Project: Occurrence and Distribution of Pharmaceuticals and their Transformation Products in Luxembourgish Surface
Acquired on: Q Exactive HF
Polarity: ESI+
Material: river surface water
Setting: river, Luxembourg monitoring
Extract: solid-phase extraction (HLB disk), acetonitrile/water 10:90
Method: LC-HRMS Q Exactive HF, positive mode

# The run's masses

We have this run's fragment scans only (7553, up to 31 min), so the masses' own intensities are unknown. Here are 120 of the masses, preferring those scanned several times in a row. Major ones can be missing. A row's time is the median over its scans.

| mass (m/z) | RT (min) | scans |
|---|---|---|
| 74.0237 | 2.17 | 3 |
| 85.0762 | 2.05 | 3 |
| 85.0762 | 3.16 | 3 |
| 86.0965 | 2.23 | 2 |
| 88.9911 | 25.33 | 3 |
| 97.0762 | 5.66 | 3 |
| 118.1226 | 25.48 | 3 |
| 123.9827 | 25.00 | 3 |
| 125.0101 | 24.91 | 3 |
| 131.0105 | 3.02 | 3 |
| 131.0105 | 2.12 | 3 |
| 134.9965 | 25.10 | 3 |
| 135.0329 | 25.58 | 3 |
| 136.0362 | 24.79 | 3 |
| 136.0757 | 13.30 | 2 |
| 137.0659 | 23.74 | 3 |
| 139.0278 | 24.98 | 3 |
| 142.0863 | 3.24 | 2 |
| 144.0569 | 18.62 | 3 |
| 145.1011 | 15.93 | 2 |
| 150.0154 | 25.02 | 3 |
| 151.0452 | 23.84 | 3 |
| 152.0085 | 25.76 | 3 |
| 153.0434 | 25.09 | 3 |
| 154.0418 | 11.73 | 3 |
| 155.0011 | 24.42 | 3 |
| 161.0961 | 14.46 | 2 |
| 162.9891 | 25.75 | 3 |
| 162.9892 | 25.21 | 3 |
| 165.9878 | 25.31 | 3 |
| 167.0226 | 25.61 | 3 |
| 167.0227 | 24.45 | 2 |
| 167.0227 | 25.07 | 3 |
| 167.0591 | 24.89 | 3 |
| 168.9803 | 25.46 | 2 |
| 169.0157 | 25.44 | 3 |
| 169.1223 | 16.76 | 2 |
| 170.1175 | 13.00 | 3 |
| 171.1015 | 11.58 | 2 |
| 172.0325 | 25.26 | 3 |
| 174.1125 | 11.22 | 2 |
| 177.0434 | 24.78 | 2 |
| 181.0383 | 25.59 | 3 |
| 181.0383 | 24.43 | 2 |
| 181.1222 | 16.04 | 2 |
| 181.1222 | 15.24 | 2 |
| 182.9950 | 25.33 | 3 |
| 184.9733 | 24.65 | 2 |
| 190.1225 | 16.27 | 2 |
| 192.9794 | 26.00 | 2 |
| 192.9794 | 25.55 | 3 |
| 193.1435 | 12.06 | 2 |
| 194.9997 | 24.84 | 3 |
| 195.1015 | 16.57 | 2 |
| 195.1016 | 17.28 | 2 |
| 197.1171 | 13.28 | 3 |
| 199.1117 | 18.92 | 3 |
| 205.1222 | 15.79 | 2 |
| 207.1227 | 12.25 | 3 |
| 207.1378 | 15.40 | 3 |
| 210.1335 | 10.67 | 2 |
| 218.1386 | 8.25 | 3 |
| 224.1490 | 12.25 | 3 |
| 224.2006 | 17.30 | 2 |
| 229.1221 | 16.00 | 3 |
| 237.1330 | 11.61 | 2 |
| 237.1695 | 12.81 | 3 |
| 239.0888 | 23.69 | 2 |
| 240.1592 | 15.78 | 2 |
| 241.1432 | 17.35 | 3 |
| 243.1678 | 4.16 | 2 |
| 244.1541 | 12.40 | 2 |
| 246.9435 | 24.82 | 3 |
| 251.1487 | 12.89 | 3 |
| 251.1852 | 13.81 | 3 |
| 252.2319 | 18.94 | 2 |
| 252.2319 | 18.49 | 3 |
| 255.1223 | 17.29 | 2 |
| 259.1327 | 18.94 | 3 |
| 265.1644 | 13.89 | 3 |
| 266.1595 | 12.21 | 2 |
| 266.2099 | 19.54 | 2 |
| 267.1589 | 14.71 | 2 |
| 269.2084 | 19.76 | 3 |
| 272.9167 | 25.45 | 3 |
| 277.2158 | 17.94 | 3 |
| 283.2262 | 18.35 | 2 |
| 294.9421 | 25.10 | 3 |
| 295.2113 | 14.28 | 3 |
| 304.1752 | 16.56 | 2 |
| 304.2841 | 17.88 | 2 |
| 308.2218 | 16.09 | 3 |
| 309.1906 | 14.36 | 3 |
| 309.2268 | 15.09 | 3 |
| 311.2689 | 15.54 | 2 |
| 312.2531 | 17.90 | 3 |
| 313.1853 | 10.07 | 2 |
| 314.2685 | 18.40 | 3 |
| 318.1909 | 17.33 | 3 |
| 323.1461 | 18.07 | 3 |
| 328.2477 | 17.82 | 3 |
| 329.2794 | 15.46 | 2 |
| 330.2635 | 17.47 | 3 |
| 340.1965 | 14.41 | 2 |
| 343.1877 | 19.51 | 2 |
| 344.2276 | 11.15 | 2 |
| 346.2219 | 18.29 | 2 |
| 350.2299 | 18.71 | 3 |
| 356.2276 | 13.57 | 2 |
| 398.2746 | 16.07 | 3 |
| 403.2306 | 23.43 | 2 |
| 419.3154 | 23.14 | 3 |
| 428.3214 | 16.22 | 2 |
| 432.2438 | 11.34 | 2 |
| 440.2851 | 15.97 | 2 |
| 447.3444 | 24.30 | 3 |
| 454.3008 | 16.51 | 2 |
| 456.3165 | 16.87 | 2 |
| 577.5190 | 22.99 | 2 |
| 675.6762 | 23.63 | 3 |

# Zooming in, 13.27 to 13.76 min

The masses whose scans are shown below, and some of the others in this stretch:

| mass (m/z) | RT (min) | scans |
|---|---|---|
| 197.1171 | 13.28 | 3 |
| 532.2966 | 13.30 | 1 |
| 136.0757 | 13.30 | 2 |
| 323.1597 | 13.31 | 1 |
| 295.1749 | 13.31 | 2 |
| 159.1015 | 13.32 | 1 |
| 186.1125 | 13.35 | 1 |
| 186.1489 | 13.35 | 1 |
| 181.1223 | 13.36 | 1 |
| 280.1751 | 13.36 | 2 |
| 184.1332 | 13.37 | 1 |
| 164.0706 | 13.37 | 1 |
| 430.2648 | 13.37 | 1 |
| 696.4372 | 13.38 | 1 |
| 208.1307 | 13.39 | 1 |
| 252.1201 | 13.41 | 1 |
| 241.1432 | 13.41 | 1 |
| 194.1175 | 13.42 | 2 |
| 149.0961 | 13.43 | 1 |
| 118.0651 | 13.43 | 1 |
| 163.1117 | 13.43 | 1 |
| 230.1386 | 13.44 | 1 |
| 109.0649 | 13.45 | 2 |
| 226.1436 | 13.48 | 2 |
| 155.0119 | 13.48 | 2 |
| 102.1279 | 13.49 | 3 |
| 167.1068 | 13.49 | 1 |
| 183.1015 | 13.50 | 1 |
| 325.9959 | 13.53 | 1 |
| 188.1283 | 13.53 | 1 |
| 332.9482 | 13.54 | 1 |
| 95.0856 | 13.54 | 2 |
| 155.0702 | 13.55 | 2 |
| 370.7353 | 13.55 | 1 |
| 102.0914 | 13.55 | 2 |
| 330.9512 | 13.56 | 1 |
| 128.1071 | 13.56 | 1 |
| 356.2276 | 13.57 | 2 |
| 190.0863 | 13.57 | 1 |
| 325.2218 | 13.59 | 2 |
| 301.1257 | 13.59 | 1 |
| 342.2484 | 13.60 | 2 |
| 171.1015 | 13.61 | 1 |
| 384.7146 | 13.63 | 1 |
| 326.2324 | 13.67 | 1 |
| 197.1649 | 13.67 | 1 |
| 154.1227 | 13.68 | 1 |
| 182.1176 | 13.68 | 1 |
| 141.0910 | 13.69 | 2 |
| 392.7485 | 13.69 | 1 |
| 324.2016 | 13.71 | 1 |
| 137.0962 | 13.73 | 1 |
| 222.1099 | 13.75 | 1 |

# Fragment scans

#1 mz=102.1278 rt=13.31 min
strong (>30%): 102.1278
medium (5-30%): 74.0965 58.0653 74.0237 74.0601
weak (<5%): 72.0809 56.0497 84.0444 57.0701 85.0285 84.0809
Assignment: Ion C6H16N+, likely [M+H]+ of C6H15N; structure open. Likely class: Organonitrogen compounds.
Assigned peaks: 57.0701 = C4H9+ (C2H7N lost) | 58.0653 = C3H8N+ (C3H8 lost) | 72.0809 = C4H10N+ (C2H6 lost) | 74.0965 = C4H12N+ (C2H4 lost) | 102.1278 = C6H16N+ precursor
Ranked candidates for C6H15N [M+H]+: Triethylamine, CCN(CC)CC (57%) | hexylamine, CCCCCCN (4%) | not listed (39%)

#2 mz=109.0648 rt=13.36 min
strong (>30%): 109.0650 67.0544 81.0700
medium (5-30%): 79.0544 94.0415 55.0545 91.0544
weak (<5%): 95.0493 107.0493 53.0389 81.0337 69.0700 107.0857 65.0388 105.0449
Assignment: Ion formula C7H9O+; adduct and structure open.
Assigned peaks: 53.0389 = C4H5+ (C3H4O lost) | 55.0545 = C4H7+ (C3H2O lost) | 67.0544 = C5H7+ (C2H2O lost) | 79.0544 = C6H7+ (CH2O lost) | 81.0337 = C5H5O+ (C2H4 lost) | 81.0700 = C6H9+ (CO lost) | 91.0544 = C7H7+ (H2O lost) | 94.0415 = C6H6O+• | 95.0493 = C6H7O+ (CH2 lost) | 109.0650 = C7H9O+ precursor

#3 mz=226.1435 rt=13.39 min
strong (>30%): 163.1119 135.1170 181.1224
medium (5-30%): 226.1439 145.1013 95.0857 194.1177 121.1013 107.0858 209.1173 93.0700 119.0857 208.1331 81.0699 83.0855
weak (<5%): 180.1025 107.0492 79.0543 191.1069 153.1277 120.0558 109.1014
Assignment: Ion formula C12H20NO3+; adduct and structure open.
Assigned peaks: 79.0543 = C6H7+ | 81.0699 = C6H9+ | 83.0855 = C6H11+ | 93.0700 = C7H9+ | 95.0857 = C7H11+ | 107.0492 = C7H7O+ | 107.0858 = C8H11+ | 119.0857 = C9H11+ | 121.1013 = C9H13+ | 135.1170 = C10H15+ (C2H5NO3 lost) | 145.1013 = C11H13+ | 163.1119 = C11H15O+ (CH5NO2 lost) | 180.1025 = C10H14NO2+ (C2H6O lost) | 181.1224 = C11H17O2+ (CH3NO lost) | 194.1177 = C11H16NO2+ (CH4O lost) | 208.1331 = C12H18NO2+ (H2O lost) | 209.1173 = C12H17O3+ (NH3 lost) | 226.1439 = C12H20NO3+ precursor

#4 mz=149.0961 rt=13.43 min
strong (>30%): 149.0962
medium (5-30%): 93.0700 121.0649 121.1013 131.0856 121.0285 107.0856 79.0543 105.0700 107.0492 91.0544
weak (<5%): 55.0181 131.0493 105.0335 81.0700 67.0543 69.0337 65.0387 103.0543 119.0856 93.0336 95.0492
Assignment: Ion formula C10H13O+; adduct and structure open.
Assigned peaks: 55.0181 = C3H3O+ (C7H10 lost) | 65.0387 = C5H5+ (C5H8O lost) | 67.0543 = C5H7+ (C5H6O lost) | 69.0337 = C4H5O+ (C6H8 lost) | 79.0543 = C6H7+ (C4H6O lost) | 81.0700 = C6H9+ (C4H4O lost) | 91.0544 = C7H7+ (C3H6O lost) | 93.0336 = C6H5O+ (C4H8 lost) | 93.0700 = C7H9+ (C3H4O lost) | 95.0492 = C6H7O+ (C4H6 lost) | 103.0543 = C8H7+ (C2H6O lost) | 105.0335 = C7H5O+ (C3H8 lost) | 105.0700 = C8H9+ (C2H4O lost) | 107.0492 = C7H7O+ (C3H6 lost) | 107.0856 = C8H11+ (C2H2O lost) | 119.0856 = C9H11+ (CH2O lost) | 121.0649 = C8H9O+ (C2H4 lost) | 121.1013 = C9H13+ (CO lost) | 131.0856 = C10H11+ (H2O lost) | 149.0962 = C10H13O+ precursor

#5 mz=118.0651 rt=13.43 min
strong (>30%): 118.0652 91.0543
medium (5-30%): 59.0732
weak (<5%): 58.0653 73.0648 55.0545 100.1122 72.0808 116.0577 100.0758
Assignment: Ion formula C8H8N+; adduct and structure open. Likely class: Indoles and derivatives.
Assigned peaks: 91.0543 = C7H7+ (HCN lost) | 118.0652 = C8H8N+ precursor

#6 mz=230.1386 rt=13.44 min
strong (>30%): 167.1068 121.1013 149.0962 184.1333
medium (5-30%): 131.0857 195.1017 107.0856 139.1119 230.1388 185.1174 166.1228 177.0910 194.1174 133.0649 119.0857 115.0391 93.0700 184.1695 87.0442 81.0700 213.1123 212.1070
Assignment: Ion C11H20NO4+, likely [M+H]+ of C11H19NO4; structure open.
Assigned peaks: 81.0700 = C6H9+ | 87.0442 = C4H7O2+ | 93.0700 = C7H9+ | 107.0856 = C8H11+ | 115.0391 = C5H7O3+ | 119.0857 = C9H11+ | 121.1013 = C9H13+ | 131.0857 = C10H11+ | 133.0649 = C9H9O+ | 139.1119 = C9H15O+ (C2H5NO3 lost) | 149.0962 = C10H13O+ | 166.1228 = C10H16NO+ (CH2O2 + H2O lost) | 167.1068 = C10H15O2+ (CH5NO2 lost) | 177.0910 = C11H13O2+ (2 H2O + NH3 lost) | 184.1333 = C10H18NO2+ (CH2O2 lost) | 185.1174 = C10H17O3+ (CH3NO lost) | 194.1174 = C11H16NO2+ (2 H2O lost) | 195.1017 = C11H15O3+ (H2O + NH3 lost) | 213.1123 = C11H17O4+ (NH3 lost) | 230.1388 = C11H20NO4+ precursor

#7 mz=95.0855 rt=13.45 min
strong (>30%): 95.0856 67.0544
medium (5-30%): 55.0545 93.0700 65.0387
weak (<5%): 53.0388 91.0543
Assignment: Ion formula C7H11+; adduct and structure open.
Assigned peaks: 55.0545 = C4H7+ (C3H4 lost) | 65.0387 = C5H5+ (C2H6 lost) | 67.0544 = C5H7+ (C2H4 lost) | 95.0856 = C7H11+ precursor

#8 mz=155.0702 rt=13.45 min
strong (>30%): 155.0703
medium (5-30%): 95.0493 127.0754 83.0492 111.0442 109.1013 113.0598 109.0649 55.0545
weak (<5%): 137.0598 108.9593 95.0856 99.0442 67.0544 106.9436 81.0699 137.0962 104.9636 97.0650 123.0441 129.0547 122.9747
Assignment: Ion formula C8H11O3+; adduct and structure open.
Assigned peaks: 55.0545 = C4H7+ | 67.0544 = C5H7+ (C3H4O3 lost) | 81.0699 = C6H9+ (C2H2O3 lost) | 83.0492 = C5H7O+ (C3H4O2 lost) | 95.0493 = C6H7O+ (C2H4O2 lost) | 97.0650 = C6H9O+ (C2H2O2 lost) | 99.0442 = C5H7O2+ (C3H4O lost) | 109.0649 = C7H9O+ (CH2O2 lost) | 111.0442 = C6H7O2+ (C2H4O lost) | 113.0598 = C6H9O2+ (C2H2O lost) | 123.0441 = C7H7O2+ (CH4O lost) | 127.0754 = C7H11O2+ (CO lost) | 129.0547 = C6H9O3+ (C2H2 lost) | 137.0598 = C8H9O2+ (H2O lost) | 155.0703 = C8H11O3+ precursor

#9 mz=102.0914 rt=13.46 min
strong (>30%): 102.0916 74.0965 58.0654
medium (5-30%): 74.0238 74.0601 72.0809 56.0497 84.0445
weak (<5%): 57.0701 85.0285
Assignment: Ion formula C5H12NO+; adduct and structure open.
Assigned peaks: 56.0497 = C3H6N+ (C2H6O lost) | 57.0701 = C4H9+ (CH3NO lost) | 58.0654 = C3H8N+ (C2H4O lost) | 72.0809 = C4H10N+ (CH2O lost) | 74.0601 = C3H8NO+ (C2H4 lost) | 74.0965 = C4H12N+ (CO lost) | 102.0916 = C5H12NO+ precursor

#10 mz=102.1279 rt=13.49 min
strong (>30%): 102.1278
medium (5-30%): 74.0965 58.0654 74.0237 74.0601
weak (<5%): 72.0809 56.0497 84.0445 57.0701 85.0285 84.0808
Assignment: Ion C6H16N+, likely [M+H]+ of C6H15N; structure open. Likely class: Organonitrogen compounds.
Assigned peaks: 57.0701 = C4H9+ (C2H7N lost) | 58.0654 = C3H8N+ (C3H8 lost) | 72.0809 = C4H10N+ (C2H6 lost) | 74.0965 = C4H12N+ (C2H4 lost) | 102.1278 = C6H16N+ precursor
Ranked candidates for C6H15N [M+H]+: Triethylamine, CCN(CC)CC (57%) | hexylamine, CCCCCCN (4%) | not listed (39%)

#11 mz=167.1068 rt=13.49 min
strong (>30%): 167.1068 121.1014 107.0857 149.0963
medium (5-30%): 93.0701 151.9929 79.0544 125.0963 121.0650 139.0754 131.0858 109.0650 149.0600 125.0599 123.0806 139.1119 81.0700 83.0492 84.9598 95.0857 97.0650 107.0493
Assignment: Ion formula C10H15O2+; adduct and structure open.
Assigned peaks: 79.0544 = C6H7+ (C4H8O2 lost) | 81.0700 = C6H9+ (C4H6O2 lost) | 83.0492 = C5H7O+ (C5H8O lost) | 93.0701 = C7H9+ (C3H6O2 lost) | 95.0857 = C7H11+ (C3H4O2 lost) | 97.0650 = C6H9O+ (C4H6O lost) | 107.0493 = C7H7O+ (C3H8O lost) | 107.0857 = C8H11+ (C2H4O2 lost) | 109.0650 = C7H9O+ (C3H6O lost) | 121.0650 = C8H9O+ (C2H6O lost) | 121.1014 = C9H13+ (CH2O2 lost) | 123.0806 = C8H11O+ (C2H4O lost) | 125.0599 = C7H9O2+ (C3H6 lost) | 125.0963 = C8H13O+ (C2H2O lost) | 131.0858 = C10H11+ (2 H2O lost) | 139.0754 = C8H11O2+ (C2H4 lost) | 139.1119 = C9H15O+ (CO lost) | 149.0963 = C10H13O+ (H2O lost) | 167.1068 = C10H15O2+ precursor

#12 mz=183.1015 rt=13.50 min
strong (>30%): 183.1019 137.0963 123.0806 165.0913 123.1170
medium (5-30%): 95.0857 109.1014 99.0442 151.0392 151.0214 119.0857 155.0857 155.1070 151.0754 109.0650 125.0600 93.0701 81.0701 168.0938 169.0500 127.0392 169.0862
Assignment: Ion C10H15O3+, likely [M+H]+ of C10H14O3; structure open.
Assigned peaks: 81.0701 = C6H9+ | 93.0701 = C7H9+ (C3H6O3 lost) | 95.0857 = C7H11+ (C3H4O3 lost) | 99.0442 = C5H7O2+ (C5H8O lost) | 109.0650 = C7H9O+ (C3H6O2 lost) | 109.1014 = C8H13+ (C2H2O3 lost) | 119.0857 = C9H11+ (CH2O2 + H2O lost) | 123.0806 = C8H11O+ (C2H4O2 lost) | 125.0600 = C7H9O2+ (C3H6O lost) | 127.0392 = C6H7O3+ (C4H8 lost) | 137.0963 = C9H13O+ (CH2O2 lost) | 151.0754 = C9H11O2+ (CH4O lost) | 155.1070 = C9H15O2+ (CO lost) | 165.0913 = C10H13O2+ (H2O lost) | 169.0862 = C9H13O3+ (CH2 lost) | 183.1019 = C10H15O3+ precursor

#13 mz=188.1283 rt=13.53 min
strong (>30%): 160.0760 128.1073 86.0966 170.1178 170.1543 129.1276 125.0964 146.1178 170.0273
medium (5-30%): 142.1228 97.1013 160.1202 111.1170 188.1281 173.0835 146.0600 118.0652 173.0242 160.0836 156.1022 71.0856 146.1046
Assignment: Ion formula C9H18NO3+; adduct and structure open.
Assigned peaks: 71.0856 = C5H11+ | 86.0966 = C5H12N+ | 97.1013 = C7H13+ (C2H5NO3 lost) | 111.1170 = C8H15+ (CH3NO3 lost) | 118.0652 = C8H8N+ | 125.0964 = C8H13O+ (CH5NO2 lost) | 128.1073 = C7H14NO+ (C2H4O2 lost) | 129.1276 = C8H17O+ (CHNO2 lost) | 142.1228 = C8H16NO+ (CH2O2 lost) | 146.1178 = C7H16NO2+ (C2H2O lost) | 156.1022 = C8H14NO2+ (CH4O lost) | 170.1178 = C9H16NO2+ (H2O lost) | 188.1281 = C9H18NO3+ precursor

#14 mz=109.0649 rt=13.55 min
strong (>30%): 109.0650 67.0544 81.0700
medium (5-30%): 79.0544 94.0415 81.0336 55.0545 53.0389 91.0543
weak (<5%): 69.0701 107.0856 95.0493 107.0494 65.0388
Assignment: Ion formula C7H9O+; adduct and structure open.
Assigned peaks: 53.0389 = C4H5+ (C3H4O lost) | 55.0545 = C4H7+ (C3H2O lost) | 67.0544 = C5H7+ (C2H2O lost) | 79.0544 = C6H7+ (CH2O lost) | 81.0336 = C5H5O+ (C2H4 lost) | 81.0700 = C6H9+ (CO lost) | 91.0543 = C7H7+ (H2O lost) | 94.0415 = C6H6O+• | 109.0650 = C7H9O+ precursor

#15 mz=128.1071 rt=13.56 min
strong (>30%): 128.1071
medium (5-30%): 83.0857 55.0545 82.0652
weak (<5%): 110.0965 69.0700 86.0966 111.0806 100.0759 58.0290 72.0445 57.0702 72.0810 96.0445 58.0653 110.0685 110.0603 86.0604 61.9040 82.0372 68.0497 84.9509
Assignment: Ion formula C7H14NO+; adduct and structure open.
Assigned peaks: 55.0545 = C4H7+ (C3H7NO lost) | 57.0702 = C4H9+ (C3H5NO lost) | 58.0290 = C2H4NO+ (C5H10 lost) | 58.0653 = C3H8N+ (C4H6O lost) | 69.0700 = C5H9+ (C2H5NO lost) | 72.0445 = C3H6NO+ (C4H8 lost) | 72.0810 = C4H10N+ (C3H4O lost) | 82.0652 = C5H8N+ (C2H6O lost) | 83.0857 = C6H11+ (CH3NO lost) | 86.0604 = C4H8NO+ (C3H6 lost) | 86.0966 = C5H12N+ (C2H2O lost) | 100.0759 = C5H10NO+ (C2H4 lost) | 110.0965 = C7H12N+ (H2O lost) | 111.0806 = C7H11O+ (NH3 lost) | 128.1071 = C7H14NO+ precursor

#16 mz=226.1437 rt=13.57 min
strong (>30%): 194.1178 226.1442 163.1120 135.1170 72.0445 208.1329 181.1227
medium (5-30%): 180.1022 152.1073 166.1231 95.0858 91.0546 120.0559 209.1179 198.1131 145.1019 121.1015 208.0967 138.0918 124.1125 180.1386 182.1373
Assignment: Ion formula C12H20NO3+; adduct and structure open.
Assigned peaks: 72.0445 = C3H6NO+ | 91.0546 = C7H7+ | 95.0858 = C7H11+ | 121.1015 = C9H13+ | 124.1125 = C8H14N+ | 135.1170 = C10H15+ (C2H5NO3 lost) | 138.0918 = C8H12NO+ (C4H8O2 lost) | 145.1019 = C11H13+ | 152.1073 = C9H14NO+ (C3H6O2 lost) | 163.1120 = C11H15O+ (CH5NO2 lost) | 166.1231 = C10H16NO+ (C2H4O2 lost) | 180.1022 = C10H14NO2+ (C2H6O lost) | 180.1386 = C11H18NO+ (CH2O2 lost) | 181.1227 = C11H17O2+ (CH3NO lost) | 194.1178 = C11H16NO2+ (CH4O lost) | 198.1131 = C10H16NO3+ (C2H4 lost) | 208.1329 = C12H18NO2+ (H2O lost) | 209.1179 = C12H17O3+ (NH3 lost) | 226.1442 = C12H20NO3+ precursor

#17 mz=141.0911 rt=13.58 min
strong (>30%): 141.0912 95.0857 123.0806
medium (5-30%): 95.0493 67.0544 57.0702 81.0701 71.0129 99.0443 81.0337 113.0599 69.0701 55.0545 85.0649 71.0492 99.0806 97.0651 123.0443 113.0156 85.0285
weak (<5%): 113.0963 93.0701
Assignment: Ion formula C8H13O2+; adduct and structure open.
Assigned peaks: 55.0545 = C4H7+ (C4H6O2 lost) | 57.0702 = C4H9+ (C4H4O2 lost) | 67.0544 = C5H7+ (C3H6O2 lost) | 69.0701 = C5H9+ (C3H4O2 lost) | 71.0129 = C3H3O2+ (C5H10 lost) | 71.0492 = C4H7O+ (C4H6O lost) | 81.0337 = C5H5O+ (C3H8O lost) | 81.0701 = C6H9+ (C2H4O2 lost) | 85.0285 = C4H5O2+ (C4H8 lost) | 85.0649 = C5H9O+ (C3H4O lost) | 93.0701 = C7H9+ (CH4O2 lost) | 95.0493 = C6H7O+ (C2H6O lost) | 95.0857 = C7H11+ (CH2O2 lost) | 97.0651 = C6H9O+ (C2H4O lost) | 99.0443 = C5H7O2+ (C3H6 lost) | 99.0806 = C6H11O+ (C2H2O lost) | 113.0599 = C6H9O2+ (C2H4 lost) | 113.0963 = C7H13O+ (CO lost) | 123.0806 = C8H11O+ (H2O lost) | 141.0912 = C8H13O2+ precursor
Ranked candidates for C8H14O3 [M+H-H2O]+: 4-keto-n-caprylic acid, CCCCC(=O)CCC(=O)O (10%) | not listed (90%)

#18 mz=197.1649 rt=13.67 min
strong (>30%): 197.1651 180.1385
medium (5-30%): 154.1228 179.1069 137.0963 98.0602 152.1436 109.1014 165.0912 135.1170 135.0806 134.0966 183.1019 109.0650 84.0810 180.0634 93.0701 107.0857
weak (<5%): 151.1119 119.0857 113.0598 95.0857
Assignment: Tentative composition C11H21N2O+.
Assigned peaks: 84.0810 = C5H10N+ | 93.0701 = C7H9+ | 95.0857 = C7H11+ | 98.0602 = C5H8NO+ (C6H13N lost) | 107.0857 = C8H11+ (C3H10N2O lost) | 109.0650 = C7H9O+ (C4H12N2 lost) | 109.1014 = C8H13+ (C3H8N2O lost) | 119.0857 = C9H11+ | 134.0966 = C9H12N+ | 135.1170 = C10H15+ (CH6N2O lost) | 137.0963 = C9H13O+ (C2H8N2 lost) | 151.1119 = C10H15O+ (CH6N2 lost) | 152.1436 = C10H18N+ (CH3NO lost) | 154.1228 = C9H16NO+ (C2H5N lost) | 180.1385 = C11H18NO+ (NH3 lost) | 197.1651 = C11H21N2O+ precursor

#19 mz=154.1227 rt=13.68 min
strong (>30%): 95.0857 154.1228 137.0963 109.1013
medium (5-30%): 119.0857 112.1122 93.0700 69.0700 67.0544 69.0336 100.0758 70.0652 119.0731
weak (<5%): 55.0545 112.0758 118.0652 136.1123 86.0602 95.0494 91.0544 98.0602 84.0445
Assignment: Ion formula C9H16NO+; adduct and structure open.
Assigned peaks: 55.0545 = C4H7+ (C5H9NO lost) | 67.0544 = C5H7+ (C4H9NO lost) | 69.0336 = C4H5O+ (C5H11N lost) | 69.0700 = C5H9+ (C4H7NO lost) | 70.0652 = C4H8N+ (C5H8O lost) | 93.0700 = C7H9+ (C2H7NO lost) | 95.0857 = C7H11+ (C2H5NO lost) | 100.0758 = C5H10NO+ (C4H6 lost) | 109.1013 = C8H13+ (CH3NO lost) | 112.0758 = C6H10NO+ (C3H6 lost) | 112.1122 = C7H14N+ (C2H2O lost) | 119.0857 = C9H11+ (H2O + NH3 lost) | 137.0963 = C9H13O+ (NH3 lost) | 154.1228 = C9H16NO+ precursor

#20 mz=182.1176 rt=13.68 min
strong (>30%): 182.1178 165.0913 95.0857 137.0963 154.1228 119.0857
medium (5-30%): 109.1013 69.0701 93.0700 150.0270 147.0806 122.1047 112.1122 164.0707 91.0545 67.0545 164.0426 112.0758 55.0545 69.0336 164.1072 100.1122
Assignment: Ion formula C10H16NO2+; adduct and structure open.
Assigned peaks: 55.0545 = C4H7+ | 67.0545 = C5H7+ | 69.0336 = C4H5O+ | 69.0701 = C5H9+ | 91.0545 = C7H7+ (C3H9NO2 lost) | 93.0700 = C7H9+ (C3H7NO2 lost) | 95.0857 = C7H11+ (C3H5NO2 lost) | 100.1122 = C6H14N+ (C4H2O2 lost) | 109.1013 = C8H13+ (C2H3NO2 lost) | 112.0758 = C6H10NO+ (C4H6O lost) | 112.1122 = C7H14N+ (C3H2O2 lost) | 119.0857 = C9H11+ (CH5NO2 lost) | 137.0963 = C9H13O+ (CH3NO lost) | 147.0806 = C10H11O+ (H2O + NH3 lost) | 154.1228 = C9H16NO+ (CO lost) | 164.1072 = C10H14NO+ (H2O lost) | 165.0913 = C10H13O2+ (NH3 lost) | 182.1178 = C10H16NO2+ precursor

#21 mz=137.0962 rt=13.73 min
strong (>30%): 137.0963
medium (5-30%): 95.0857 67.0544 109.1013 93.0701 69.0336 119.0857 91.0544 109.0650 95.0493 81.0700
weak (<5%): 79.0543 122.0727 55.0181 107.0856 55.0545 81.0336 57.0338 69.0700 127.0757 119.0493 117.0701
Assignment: Ion formula C9H13O+; adduct and structure open.
Assigned peaks: 55.0181 = C3H3O+ (C6H10 lost) | 55.0545 = C4H7+ (C5H6O lost) | 57.0338 = C3H5O+ (C6H8 lost) | 67.0544 = C5H7+ (C4H6O lost) | 69.0336 = C4H5O+ (C5H8 lost) | 69.0700 = C5H9+ (C4H4O lost) | 79.0543 = C6H7+ (C3H6O lost) | 81.0336 = C5H5O+ (C4H8 lost) | 81.0700 = C6H9+ (C3H4O lost) | 91.0544 = C7H7+ (C2H6O lost) | 93.0701 = C7H9+ (C2H4O lost) | 95.0493 = C6H7O+ (C3H6 lost) | 95.0857 = C7H11+ (C2H2O lost) | 107.0856 = C8H11+ (CH2O lost) | 109.0650 = C7H9O+ (C2H4 lost) | 109.1013 = C8H13+ (CO lost) | 119.0857 = C9H11+ (H2O lost) | 122.0727 = C8H10O+• | 137.0963 = C9H13O+ precursor

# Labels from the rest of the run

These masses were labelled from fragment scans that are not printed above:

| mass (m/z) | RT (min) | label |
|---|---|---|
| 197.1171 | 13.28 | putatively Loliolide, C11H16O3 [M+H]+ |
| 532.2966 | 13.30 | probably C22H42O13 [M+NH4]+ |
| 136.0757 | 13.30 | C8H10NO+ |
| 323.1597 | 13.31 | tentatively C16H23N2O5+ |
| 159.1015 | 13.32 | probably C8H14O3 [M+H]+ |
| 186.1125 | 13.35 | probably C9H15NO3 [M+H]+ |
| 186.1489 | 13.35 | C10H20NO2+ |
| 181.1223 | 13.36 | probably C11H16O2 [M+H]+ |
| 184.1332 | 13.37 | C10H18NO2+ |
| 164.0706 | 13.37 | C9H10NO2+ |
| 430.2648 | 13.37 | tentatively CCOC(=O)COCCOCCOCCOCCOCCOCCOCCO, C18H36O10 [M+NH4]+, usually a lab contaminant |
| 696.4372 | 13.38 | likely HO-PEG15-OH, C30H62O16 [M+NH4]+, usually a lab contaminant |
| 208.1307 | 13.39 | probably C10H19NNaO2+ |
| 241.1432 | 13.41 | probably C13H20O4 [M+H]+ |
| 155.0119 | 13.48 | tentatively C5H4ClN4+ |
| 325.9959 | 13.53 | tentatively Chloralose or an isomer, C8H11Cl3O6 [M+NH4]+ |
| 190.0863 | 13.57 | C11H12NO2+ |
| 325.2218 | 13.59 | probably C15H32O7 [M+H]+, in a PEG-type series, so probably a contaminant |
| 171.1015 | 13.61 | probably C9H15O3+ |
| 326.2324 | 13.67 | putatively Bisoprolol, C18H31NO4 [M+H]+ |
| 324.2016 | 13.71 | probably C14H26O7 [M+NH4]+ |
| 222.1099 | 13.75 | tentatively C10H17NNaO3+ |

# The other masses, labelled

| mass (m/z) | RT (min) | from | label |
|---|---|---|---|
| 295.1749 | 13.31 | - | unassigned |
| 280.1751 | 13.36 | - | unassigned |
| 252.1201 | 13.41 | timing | probably [M+Na]+ of the molecule that gives 230.1386 (C11H19NO4) |
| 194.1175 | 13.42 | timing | probably [M+H-2H2O]+ of the molecule that gives 230.1386 (C11H19NO4) |
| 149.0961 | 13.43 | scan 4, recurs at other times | C10H13O+ (perhaps background, or a peak's tail) |
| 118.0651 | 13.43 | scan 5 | C8H8N+ |
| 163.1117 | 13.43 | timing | probably [M+H-H2O]+ of the molecule that gives 181.1223 (C11H16O2) |
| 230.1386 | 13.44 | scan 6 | probably C11H19NO4 [M+H]+ |
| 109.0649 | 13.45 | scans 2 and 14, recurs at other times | C7H9O+ (perhaps background, or a peak's tail) |
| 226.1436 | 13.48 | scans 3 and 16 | C12H20NO3+ |
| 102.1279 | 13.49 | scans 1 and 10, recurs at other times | probably C6H15N [M+H]+ (perhaps background, or a peak's tail) |
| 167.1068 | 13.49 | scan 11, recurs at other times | C10H15O2+ (perhaps background, or a peak's tail) |
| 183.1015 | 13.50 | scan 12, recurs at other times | probably C10H14O3 [M+H]+ (perhaps background, or a peak's tail) |
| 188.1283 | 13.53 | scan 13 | C9H18NO3+ |
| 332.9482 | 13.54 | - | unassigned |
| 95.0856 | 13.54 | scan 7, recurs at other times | C7H11+ (perhaps background, or a peak's tail) |
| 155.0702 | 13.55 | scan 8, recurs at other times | C8H11O3+ (perhaps background, or a peak's tail) |
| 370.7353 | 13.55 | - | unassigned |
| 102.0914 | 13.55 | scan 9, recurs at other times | C5H12NO+ (perhaps background, or a peak's tail) |
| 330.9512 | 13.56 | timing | probably [M+Na]+ of the molecule that gives 325.9959 (tentatively Chloralose or an isomer) |
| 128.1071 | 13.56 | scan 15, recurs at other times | C7H14NO+ (perhaps background, or a peak's tail) |
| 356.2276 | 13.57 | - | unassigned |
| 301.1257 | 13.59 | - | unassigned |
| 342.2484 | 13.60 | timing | probably [M+NH4]+ of the molecule that gives 325.2218 (C15H32O7), in a PEG-type series, so probably a contaminant |
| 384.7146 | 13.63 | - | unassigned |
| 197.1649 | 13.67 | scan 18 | tentatively C11H21N2O+ |
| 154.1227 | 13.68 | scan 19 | C9H16NO+ |
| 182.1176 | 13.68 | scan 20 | C10H16NO2+ |
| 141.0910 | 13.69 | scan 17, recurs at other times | C8H13O2+ (perhaps background, or a peak's tail) |
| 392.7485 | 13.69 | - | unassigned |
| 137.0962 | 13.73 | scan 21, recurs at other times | C9H13O+ (perhaps background, or a peak's tail) |

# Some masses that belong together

- At 13.36 min, 2 masses probably come from one molecule, C11H16O2: 181.1223 [M+H]+ and 163.1117 [M+H-H2O]+.
- At 13.44 min, 3 masses probably come from one molecule, C11H19NO4: 230.1386 [M+H]+, 252.1201 [M+Na]+ and 194.1175 [M+H-2H2O]+.
- At 13.53 min, 2 masses probably come from one molecule, tentatively Chloralose or an isomer (C8H11Cl3O6): 325.9959 [M+NH4]+ and 330.9512 [M+Na]+.
- At 13.59 min, 2 masses probably come from one molecule, C15H32O7, in a PEG-type series, so probably a contaminant: 325.2218 [M+H]+ and 342.2484 [M+NH4]+.